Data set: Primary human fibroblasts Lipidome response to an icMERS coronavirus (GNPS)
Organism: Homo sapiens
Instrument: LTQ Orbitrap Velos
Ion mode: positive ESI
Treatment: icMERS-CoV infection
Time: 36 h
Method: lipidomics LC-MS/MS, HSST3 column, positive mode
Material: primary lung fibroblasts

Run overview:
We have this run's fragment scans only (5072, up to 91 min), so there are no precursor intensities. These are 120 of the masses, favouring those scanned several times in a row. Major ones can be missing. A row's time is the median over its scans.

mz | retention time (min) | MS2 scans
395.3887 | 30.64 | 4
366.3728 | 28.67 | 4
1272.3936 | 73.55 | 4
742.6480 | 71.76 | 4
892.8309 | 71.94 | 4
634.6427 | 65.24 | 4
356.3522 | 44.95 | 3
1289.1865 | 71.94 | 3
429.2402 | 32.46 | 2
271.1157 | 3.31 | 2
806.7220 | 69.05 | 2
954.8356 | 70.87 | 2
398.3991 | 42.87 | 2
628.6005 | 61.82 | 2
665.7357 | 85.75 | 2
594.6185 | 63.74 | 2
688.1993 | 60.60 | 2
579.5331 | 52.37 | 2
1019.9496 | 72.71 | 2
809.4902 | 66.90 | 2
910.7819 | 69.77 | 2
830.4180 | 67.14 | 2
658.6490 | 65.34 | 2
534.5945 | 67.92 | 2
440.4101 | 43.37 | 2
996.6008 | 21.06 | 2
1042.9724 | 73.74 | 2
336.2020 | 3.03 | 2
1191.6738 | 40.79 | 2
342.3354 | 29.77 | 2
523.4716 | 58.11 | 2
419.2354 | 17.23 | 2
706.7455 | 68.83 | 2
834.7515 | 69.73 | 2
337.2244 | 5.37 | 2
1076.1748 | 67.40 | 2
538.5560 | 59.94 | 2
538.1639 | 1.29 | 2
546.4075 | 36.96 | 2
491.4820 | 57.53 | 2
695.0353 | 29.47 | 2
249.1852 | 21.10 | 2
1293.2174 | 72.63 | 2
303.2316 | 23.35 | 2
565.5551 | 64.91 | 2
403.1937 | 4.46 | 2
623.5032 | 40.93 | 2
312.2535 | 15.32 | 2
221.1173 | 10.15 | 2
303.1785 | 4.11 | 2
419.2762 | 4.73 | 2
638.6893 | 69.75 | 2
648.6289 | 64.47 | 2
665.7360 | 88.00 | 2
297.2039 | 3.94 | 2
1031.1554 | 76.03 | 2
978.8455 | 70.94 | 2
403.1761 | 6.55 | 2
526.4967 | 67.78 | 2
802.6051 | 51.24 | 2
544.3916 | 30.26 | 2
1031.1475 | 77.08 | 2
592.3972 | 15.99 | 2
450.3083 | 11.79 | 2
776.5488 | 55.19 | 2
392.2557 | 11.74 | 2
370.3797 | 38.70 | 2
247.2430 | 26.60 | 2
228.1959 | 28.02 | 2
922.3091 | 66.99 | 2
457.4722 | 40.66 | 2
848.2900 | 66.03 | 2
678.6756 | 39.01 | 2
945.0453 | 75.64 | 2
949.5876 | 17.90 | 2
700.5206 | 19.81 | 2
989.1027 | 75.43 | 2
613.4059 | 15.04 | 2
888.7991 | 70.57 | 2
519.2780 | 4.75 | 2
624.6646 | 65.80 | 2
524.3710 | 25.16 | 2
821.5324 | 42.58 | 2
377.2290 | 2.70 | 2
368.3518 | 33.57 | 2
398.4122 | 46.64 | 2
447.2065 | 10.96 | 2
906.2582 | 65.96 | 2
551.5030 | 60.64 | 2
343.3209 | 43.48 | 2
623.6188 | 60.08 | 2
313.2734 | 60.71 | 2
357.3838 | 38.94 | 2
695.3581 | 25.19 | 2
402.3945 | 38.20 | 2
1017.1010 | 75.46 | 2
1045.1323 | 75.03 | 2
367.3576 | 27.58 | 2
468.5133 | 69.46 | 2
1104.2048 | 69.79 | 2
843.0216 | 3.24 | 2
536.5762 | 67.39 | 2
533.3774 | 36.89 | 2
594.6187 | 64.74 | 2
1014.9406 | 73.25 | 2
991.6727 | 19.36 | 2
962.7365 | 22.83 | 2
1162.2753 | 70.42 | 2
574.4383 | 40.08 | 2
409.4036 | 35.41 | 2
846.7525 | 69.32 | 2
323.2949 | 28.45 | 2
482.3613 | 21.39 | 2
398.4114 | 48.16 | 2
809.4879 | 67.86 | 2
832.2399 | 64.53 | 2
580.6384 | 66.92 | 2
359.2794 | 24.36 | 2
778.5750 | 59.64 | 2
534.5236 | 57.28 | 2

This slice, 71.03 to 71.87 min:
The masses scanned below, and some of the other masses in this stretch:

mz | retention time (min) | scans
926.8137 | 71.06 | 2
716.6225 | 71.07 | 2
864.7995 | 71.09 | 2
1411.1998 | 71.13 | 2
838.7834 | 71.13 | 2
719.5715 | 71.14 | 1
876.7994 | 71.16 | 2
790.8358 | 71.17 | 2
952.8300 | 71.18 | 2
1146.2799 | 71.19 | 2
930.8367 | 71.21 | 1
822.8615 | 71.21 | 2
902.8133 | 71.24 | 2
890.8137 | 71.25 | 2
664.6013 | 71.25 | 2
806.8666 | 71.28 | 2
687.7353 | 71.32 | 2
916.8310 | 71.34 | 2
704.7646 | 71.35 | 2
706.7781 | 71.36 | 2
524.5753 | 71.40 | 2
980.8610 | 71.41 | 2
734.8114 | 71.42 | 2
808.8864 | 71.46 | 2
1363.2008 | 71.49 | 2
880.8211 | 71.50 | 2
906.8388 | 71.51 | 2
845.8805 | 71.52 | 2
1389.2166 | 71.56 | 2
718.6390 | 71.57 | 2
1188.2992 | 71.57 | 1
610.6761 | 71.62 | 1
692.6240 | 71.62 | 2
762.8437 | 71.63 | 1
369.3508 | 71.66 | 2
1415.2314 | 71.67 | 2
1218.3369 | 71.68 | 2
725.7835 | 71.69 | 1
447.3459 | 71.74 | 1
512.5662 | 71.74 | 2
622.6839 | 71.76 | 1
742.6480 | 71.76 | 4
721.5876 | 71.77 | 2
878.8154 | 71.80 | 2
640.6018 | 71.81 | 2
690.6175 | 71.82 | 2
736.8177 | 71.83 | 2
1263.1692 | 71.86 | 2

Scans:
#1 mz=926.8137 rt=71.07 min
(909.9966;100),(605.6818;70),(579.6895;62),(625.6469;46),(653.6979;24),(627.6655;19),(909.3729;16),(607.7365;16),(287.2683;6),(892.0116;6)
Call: Tentative composition C59H108NO6+.

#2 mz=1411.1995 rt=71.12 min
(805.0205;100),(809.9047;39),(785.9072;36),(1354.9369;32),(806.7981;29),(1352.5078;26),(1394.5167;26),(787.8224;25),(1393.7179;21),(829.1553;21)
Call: Tentative composition C98H156NO4+. Another ion of the same compound would help confirm this. Some main peaks are unassigned, so the spectrum may be mixed.

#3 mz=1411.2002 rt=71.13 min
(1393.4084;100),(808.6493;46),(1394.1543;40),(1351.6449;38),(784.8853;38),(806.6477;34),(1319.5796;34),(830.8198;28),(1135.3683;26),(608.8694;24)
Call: Tentative composition C98H156NO4+. Another ion of the same compound would help confirm this. Some main peaks are unassigned, so the spectrum may be mixed.

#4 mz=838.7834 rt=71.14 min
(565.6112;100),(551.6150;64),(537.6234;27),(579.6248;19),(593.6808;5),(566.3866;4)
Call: The ion is C52H104NO6+. A better scan would help confirm this.

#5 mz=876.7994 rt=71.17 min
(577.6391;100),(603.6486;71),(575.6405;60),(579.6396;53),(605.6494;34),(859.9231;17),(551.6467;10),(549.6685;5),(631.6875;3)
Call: Tentative composition C55H106NO6+.

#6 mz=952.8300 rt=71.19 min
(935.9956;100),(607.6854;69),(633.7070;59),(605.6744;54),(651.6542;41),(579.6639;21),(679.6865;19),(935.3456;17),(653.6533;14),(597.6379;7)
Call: Tentative composition C61H110NO6+.

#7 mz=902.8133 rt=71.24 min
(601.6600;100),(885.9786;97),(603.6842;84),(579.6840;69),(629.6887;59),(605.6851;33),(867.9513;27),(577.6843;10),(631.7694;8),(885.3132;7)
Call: The ion is C57H108NO6+. A better scan would help confirm this.

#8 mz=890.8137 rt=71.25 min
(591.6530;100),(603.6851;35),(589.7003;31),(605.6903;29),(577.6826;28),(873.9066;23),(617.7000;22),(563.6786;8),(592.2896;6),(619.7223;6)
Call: Tentative composition C56H108NO6+. A better scan would help confirm this.

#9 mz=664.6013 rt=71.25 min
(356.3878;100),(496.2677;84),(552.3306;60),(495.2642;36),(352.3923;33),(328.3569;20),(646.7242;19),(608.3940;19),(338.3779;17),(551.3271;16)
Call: Tentative composition C45H78NO2+. A better scan would help confirm this.

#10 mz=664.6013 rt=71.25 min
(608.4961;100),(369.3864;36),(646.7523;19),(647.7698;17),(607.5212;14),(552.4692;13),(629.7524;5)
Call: Tentative composition C45H78NO2+. A better scan would help confirm this.

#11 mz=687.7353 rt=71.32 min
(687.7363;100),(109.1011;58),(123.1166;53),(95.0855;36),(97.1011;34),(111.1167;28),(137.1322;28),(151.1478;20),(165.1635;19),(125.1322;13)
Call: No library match. Tentative formulas, best first: C48H95O+ 0.45. Small ions: 165.1635 C12H21+, 151.1478 C11H19+, 137.1322 C10H17+, 125.1322 C9H17+, 123.1166 C9H15+, 111.1167 C8H15+, 109.1011 C8H13+, 97.1011 C7H13+, 95.0855 C7H11+.

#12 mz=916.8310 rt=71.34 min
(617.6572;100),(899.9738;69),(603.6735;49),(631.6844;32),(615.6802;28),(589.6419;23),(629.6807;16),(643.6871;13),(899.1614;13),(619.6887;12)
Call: Tentative composition C58H110NO6+.

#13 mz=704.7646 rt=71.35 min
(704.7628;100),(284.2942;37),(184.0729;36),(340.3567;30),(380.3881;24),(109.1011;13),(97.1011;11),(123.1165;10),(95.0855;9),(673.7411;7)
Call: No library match. Formula: undetermined. Small ions: 123.1165 C9H15+, 109.1011 C8H13+, 97.1011 C7H13+, 95.0855 C7H11+.

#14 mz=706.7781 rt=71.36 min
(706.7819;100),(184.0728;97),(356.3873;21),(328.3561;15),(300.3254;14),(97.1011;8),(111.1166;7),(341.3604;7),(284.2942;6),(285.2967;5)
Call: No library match. Formula: undetermined. Small ions: 111.1166 C8H15+, 97.1011 C7H13+.

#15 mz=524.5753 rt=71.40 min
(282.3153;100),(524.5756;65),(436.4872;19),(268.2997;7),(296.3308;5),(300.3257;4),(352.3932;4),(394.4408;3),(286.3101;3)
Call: C35H74NO+; most likely C35H74NO as [M]+. No structure assigned. Estimated probability 0.76. Likely class: Organonitrogen compounds.
Assigned peaks:
- m/z 268.2997 C18H38N+
- m/z 282.3153 C19H40N+
- m/z 296.3308 C20H42N+
- m/z 300.3257 C19H42NO+
- m/z 436.4872 C30H62N+ (C5H12O lost)
- m/z 524.5756 precursor

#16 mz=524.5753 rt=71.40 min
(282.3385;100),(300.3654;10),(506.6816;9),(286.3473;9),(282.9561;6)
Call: The ion is C35H74NO+. A better scan would help confirm this.

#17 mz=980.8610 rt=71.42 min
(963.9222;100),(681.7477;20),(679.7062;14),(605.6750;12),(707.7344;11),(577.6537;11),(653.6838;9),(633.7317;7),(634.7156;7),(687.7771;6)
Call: Tentative composition C63H114NO6+. Some main peaks are unassigned, so the spectrum may be mixed.

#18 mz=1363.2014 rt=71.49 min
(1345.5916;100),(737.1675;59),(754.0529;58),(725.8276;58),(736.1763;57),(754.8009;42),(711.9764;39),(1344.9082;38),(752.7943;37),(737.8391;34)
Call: Tentative composition C94H156NO4+. Another ion of the same compound would help confirm this. Some main peaks are unassigned, so the spectrum may be mixed.

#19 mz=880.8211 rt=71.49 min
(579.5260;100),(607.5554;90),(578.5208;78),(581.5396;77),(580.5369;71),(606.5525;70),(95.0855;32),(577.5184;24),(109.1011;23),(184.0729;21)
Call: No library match. Formula: undetermined. Small ions: 109.1011 C8H13+, 95.0855 C7H11+.

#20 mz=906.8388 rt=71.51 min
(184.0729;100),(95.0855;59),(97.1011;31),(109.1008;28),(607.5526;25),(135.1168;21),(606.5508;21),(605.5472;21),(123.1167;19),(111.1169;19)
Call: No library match. Formula: undetermined. Small ions: 135.1168 C10H15+, 123.1167 C9H15+, 111.1169 C8H15+, 109.1008 C8H13+, 97.1011 C7H13+, 95.0855 C7H11+.

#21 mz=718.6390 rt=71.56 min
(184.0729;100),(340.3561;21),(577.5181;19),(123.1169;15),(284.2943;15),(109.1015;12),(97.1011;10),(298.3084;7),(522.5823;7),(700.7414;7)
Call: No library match. Formula: undetermined. Small ions: 123.1169 C9H15+, 109.1015 C8H13+, 97.1011 C7H13+.

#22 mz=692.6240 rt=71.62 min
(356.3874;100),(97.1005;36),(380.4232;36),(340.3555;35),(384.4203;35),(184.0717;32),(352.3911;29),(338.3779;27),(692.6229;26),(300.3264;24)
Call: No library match. Formula: undetermined. Small ions: 97.1005 C7H13+.

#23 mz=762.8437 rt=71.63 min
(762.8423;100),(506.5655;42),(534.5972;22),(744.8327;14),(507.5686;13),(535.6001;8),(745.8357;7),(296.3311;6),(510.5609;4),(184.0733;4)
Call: [M]+ of C52H108NO; a weak lead is hexadecyl-hydroxy-dioctadecylazanium, CCCCCCCCCCCCCCCCCC[N+](O)(CCCCCCCCCCCCCCCC)CCCCCCCCCCCCCCCCCC or something close to it. Estimated probability 0.68.
Assigned peaks:
- m/z 296.3311 C20H42N+
- m/z 506.5655 C35H72N+
- m/z 510.5609 C34H72NO+
- m/z 534.5972 C37H76N+
- m/z 744.8327 C52H106N+ (H2O lost)
- m/z 762.8423 precursor

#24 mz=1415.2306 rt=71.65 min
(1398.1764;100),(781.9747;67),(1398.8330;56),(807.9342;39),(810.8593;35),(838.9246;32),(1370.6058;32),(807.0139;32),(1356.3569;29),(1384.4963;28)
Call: Tentative composition C98H160NO4+. Another ion of the same compound would help confirm this. Some main peaks are unassigned, so the spectrum may be mixed.

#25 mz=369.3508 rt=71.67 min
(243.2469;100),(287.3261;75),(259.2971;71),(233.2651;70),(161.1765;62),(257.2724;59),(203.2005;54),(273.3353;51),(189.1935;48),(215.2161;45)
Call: The ion is C27H45+. A better scan would help confirm this. Some main peaks are unassigned, so the spectrum may be mixed.

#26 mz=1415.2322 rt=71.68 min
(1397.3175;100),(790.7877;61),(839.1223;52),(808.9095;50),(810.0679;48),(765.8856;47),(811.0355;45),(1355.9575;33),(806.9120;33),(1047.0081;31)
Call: Tentative composition C98H160NO4+. Another ion of the same compound would help confirm this. Some main peaks are unassigned, so the spectrum may be mixed.

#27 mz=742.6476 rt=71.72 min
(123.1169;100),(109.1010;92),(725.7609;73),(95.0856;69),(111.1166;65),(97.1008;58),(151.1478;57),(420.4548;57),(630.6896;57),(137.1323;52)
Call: Tentative composition C51H84NO2+. A better scan would help confirm this. Estimated probability 0.74.
Assigned peaks:
- m/z 95.0856 C7H11+
- m/z 97.1008 C7H13+
- m/z 109.1010 C8H13+
- m/z 111.1166 C8H15+
- m/z 123.1169 C9H15+
- m/z 137.1323 C10H17+
- m/z 151.1478 C11H19+
- m/z 420.4548 C29H58N+

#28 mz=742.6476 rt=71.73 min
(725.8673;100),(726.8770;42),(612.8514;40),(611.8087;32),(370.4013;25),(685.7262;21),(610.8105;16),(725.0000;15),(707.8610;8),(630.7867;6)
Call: Tentative composition C51H84NO2+. A better scan would help confirm this.

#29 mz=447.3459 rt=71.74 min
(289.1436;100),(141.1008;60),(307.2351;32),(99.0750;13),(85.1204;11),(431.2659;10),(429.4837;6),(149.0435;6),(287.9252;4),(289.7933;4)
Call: Tentative composition C28H47O4+. A better scan would help confirm this. Some main peaks are unassigned, so the spectrum may be mixed.

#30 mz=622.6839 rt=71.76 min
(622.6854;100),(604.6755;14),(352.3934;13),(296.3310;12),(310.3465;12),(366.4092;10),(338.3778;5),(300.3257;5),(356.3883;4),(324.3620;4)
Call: C42H88NO+; most likely C42H87NO as [M+H]+. No structure assigned. Estimated probability 0.83.
Assigned peaks:
- m/z 296.3310 C20H42N+
- m/z 300.3257 C19H42NO+
- m/z 310.3465 C21H44N+
- m/z 324.3620 C22H46N+
- m/z 338.3778 C23H48N+
- m/z 352.3934 C24H50N+
- m/z 356.3883 C23H50NO+
- m/z 366.4092 C25H52N+
- m/z 604.6755 C42H86N+ (H2O lost)
- m/z 622.6854 precursor

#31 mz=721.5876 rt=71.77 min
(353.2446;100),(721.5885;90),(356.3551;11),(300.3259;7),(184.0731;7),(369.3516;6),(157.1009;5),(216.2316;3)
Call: A weak lead: CE 22:5, C49H78O2, [M+Na]+. Estimated probability 0.57.
Assigned peaks:
- m/z 157.1009 C12H13+
- m/z 353.2446 C22H34NaO2+
- m/z 369.3516 C27H45+
- m/z 721.5885 precursor

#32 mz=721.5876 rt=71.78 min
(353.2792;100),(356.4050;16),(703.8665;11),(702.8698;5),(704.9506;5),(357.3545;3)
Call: A weak lead: CE 22:5, C49H78O2, [M+Na]+. A better scan would help confirm this. Estimated probability 0.53.
Assigned peaks:
- m/z 353.2792 C23H38NaO+

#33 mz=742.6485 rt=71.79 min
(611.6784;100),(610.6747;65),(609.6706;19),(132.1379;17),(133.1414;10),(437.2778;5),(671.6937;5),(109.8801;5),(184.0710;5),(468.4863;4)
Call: Tentative composition C51H84NO2+. A better scan would help confirm this. Some main peaks are unassigned, so the spectrum may be mixed.

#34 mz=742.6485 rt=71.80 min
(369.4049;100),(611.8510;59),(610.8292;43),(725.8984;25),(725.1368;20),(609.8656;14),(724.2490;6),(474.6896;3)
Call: Tentative composition C51H84NO2+. A better scan would help confirm this. Some main peaks are unassigned, so the spectrum may be mixed.

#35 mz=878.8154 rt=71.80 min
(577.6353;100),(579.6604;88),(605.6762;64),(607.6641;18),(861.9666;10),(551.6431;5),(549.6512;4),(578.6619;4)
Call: Tentative composition C55H108NO6+. A better scan would help confirm this.

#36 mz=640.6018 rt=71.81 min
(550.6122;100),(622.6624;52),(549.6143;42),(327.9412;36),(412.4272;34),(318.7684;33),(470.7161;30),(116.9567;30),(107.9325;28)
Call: Tentative composition C43H78NO2+. A better scan would help confirm this.

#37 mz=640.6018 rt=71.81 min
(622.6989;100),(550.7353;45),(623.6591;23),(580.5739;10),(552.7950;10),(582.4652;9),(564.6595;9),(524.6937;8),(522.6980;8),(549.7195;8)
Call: Tentative composition C43H78NO2+. A better scan would help confirm this.

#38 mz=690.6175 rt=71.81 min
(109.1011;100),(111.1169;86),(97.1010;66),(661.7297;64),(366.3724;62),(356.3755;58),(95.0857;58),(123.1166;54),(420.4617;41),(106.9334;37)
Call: Tentative composition C47H80NO2+. Estimated probability 0.60.
Assigned peaks:
- m/z 95.0857 C7H11+
- m/z 97.1010 C7H13+
- m/z 109.1011 C8H13+
- m/z 111.1169 C8H15+
- m/z 123.1166 C9H15+
- m/z 366.3724 C24H48NO+

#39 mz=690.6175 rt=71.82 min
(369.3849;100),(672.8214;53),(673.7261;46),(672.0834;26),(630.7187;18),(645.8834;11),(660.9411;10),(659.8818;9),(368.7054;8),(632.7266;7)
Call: Tentative composition C47H80NO2+. A better scan would help confirm this.

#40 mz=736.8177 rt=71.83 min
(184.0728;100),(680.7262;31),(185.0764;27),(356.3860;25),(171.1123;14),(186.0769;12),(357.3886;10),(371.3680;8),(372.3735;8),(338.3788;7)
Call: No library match. Formula: undetermined.

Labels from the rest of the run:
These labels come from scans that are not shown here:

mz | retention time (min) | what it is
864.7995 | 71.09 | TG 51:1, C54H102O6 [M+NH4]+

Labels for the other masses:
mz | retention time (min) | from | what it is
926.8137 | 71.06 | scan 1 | tentatively C59H108NO6+
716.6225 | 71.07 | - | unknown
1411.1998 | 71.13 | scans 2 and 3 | tentatively C98H156NO4+ (the spectrum may be mixed)
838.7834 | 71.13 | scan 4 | probably C52H104NO6+
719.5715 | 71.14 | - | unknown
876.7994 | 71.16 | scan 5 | tentatively C55H106NO6+
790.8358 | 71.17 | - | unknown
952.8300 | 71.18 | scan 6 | tentatively C61H110NO6+
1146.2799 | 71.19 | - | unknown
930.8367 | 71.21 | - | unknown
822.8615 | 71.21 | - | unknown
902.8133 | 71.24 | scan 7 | probably C57H108NO6+
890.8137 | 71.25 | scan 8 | tentatively C56H108NO6+
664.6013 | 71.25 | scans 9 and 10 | tentatively C45H78NO2+
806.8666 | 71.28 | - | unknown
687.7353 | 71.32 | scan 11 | unknown
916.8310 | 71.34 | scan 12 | tentatively C58H110NO6+
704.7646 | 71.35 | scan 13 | unknown
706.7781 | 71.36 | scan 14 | unknown
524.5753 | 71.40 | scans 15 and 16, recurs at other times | probably C35H74NO [M]+ (perhaps background, or a peak's tail)
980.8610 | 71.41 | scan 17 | tentatively C63H114NO6+ (the spectrum may be mixed)
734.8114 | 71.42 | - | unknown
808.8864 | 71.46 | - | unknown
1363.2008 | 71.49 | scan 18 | tentatively C94H156NO4+ (the spectrum may be mixed)
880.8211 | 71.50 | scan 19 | unknown
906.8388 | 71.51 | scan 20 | unknown
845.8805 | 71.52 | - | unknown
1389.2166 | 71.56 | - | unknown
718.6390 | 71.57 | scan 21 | unknown
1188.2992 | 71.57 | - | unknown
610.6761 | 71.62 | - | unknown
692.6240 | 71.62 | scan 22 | unknown
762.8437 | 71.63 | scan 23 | tentatively hexadecyl-hydroxy-dioctadecylazanium or an isomer, C52H108NO [M]+, usually a lab contaminant
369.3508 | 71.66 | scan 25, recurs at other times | probably C27H45+ (the spectrum may be mixed) (perhaps background, or a peak's tail)
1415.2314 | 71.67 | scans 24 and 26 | tentatively C98H160NO4+ (the spectrum may be mixed)
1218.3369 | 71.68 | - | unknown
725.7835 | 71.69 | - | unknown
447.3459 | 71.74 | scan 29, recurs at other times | tentatively C28H47O4+ (the spectrum may be mixed) (perhaps background, or a peak's tail)
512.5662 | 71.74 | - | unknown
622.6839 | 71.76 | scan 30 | probably C42H87NO [M+H]+
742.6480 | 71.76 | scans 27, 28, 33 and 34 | tentatively C51H84NO2+
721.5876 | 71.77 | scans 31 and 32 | tentatively CE 22:5, C49H78O2 [M+Na]+
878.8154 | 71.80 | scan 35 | tentatively C55H108NO6+
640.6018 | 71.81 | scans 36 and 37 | tentatively C43H78NO2+
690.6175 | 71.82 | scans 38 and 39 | tentatively C47H80NO2+
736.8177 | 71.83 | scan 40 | unknown
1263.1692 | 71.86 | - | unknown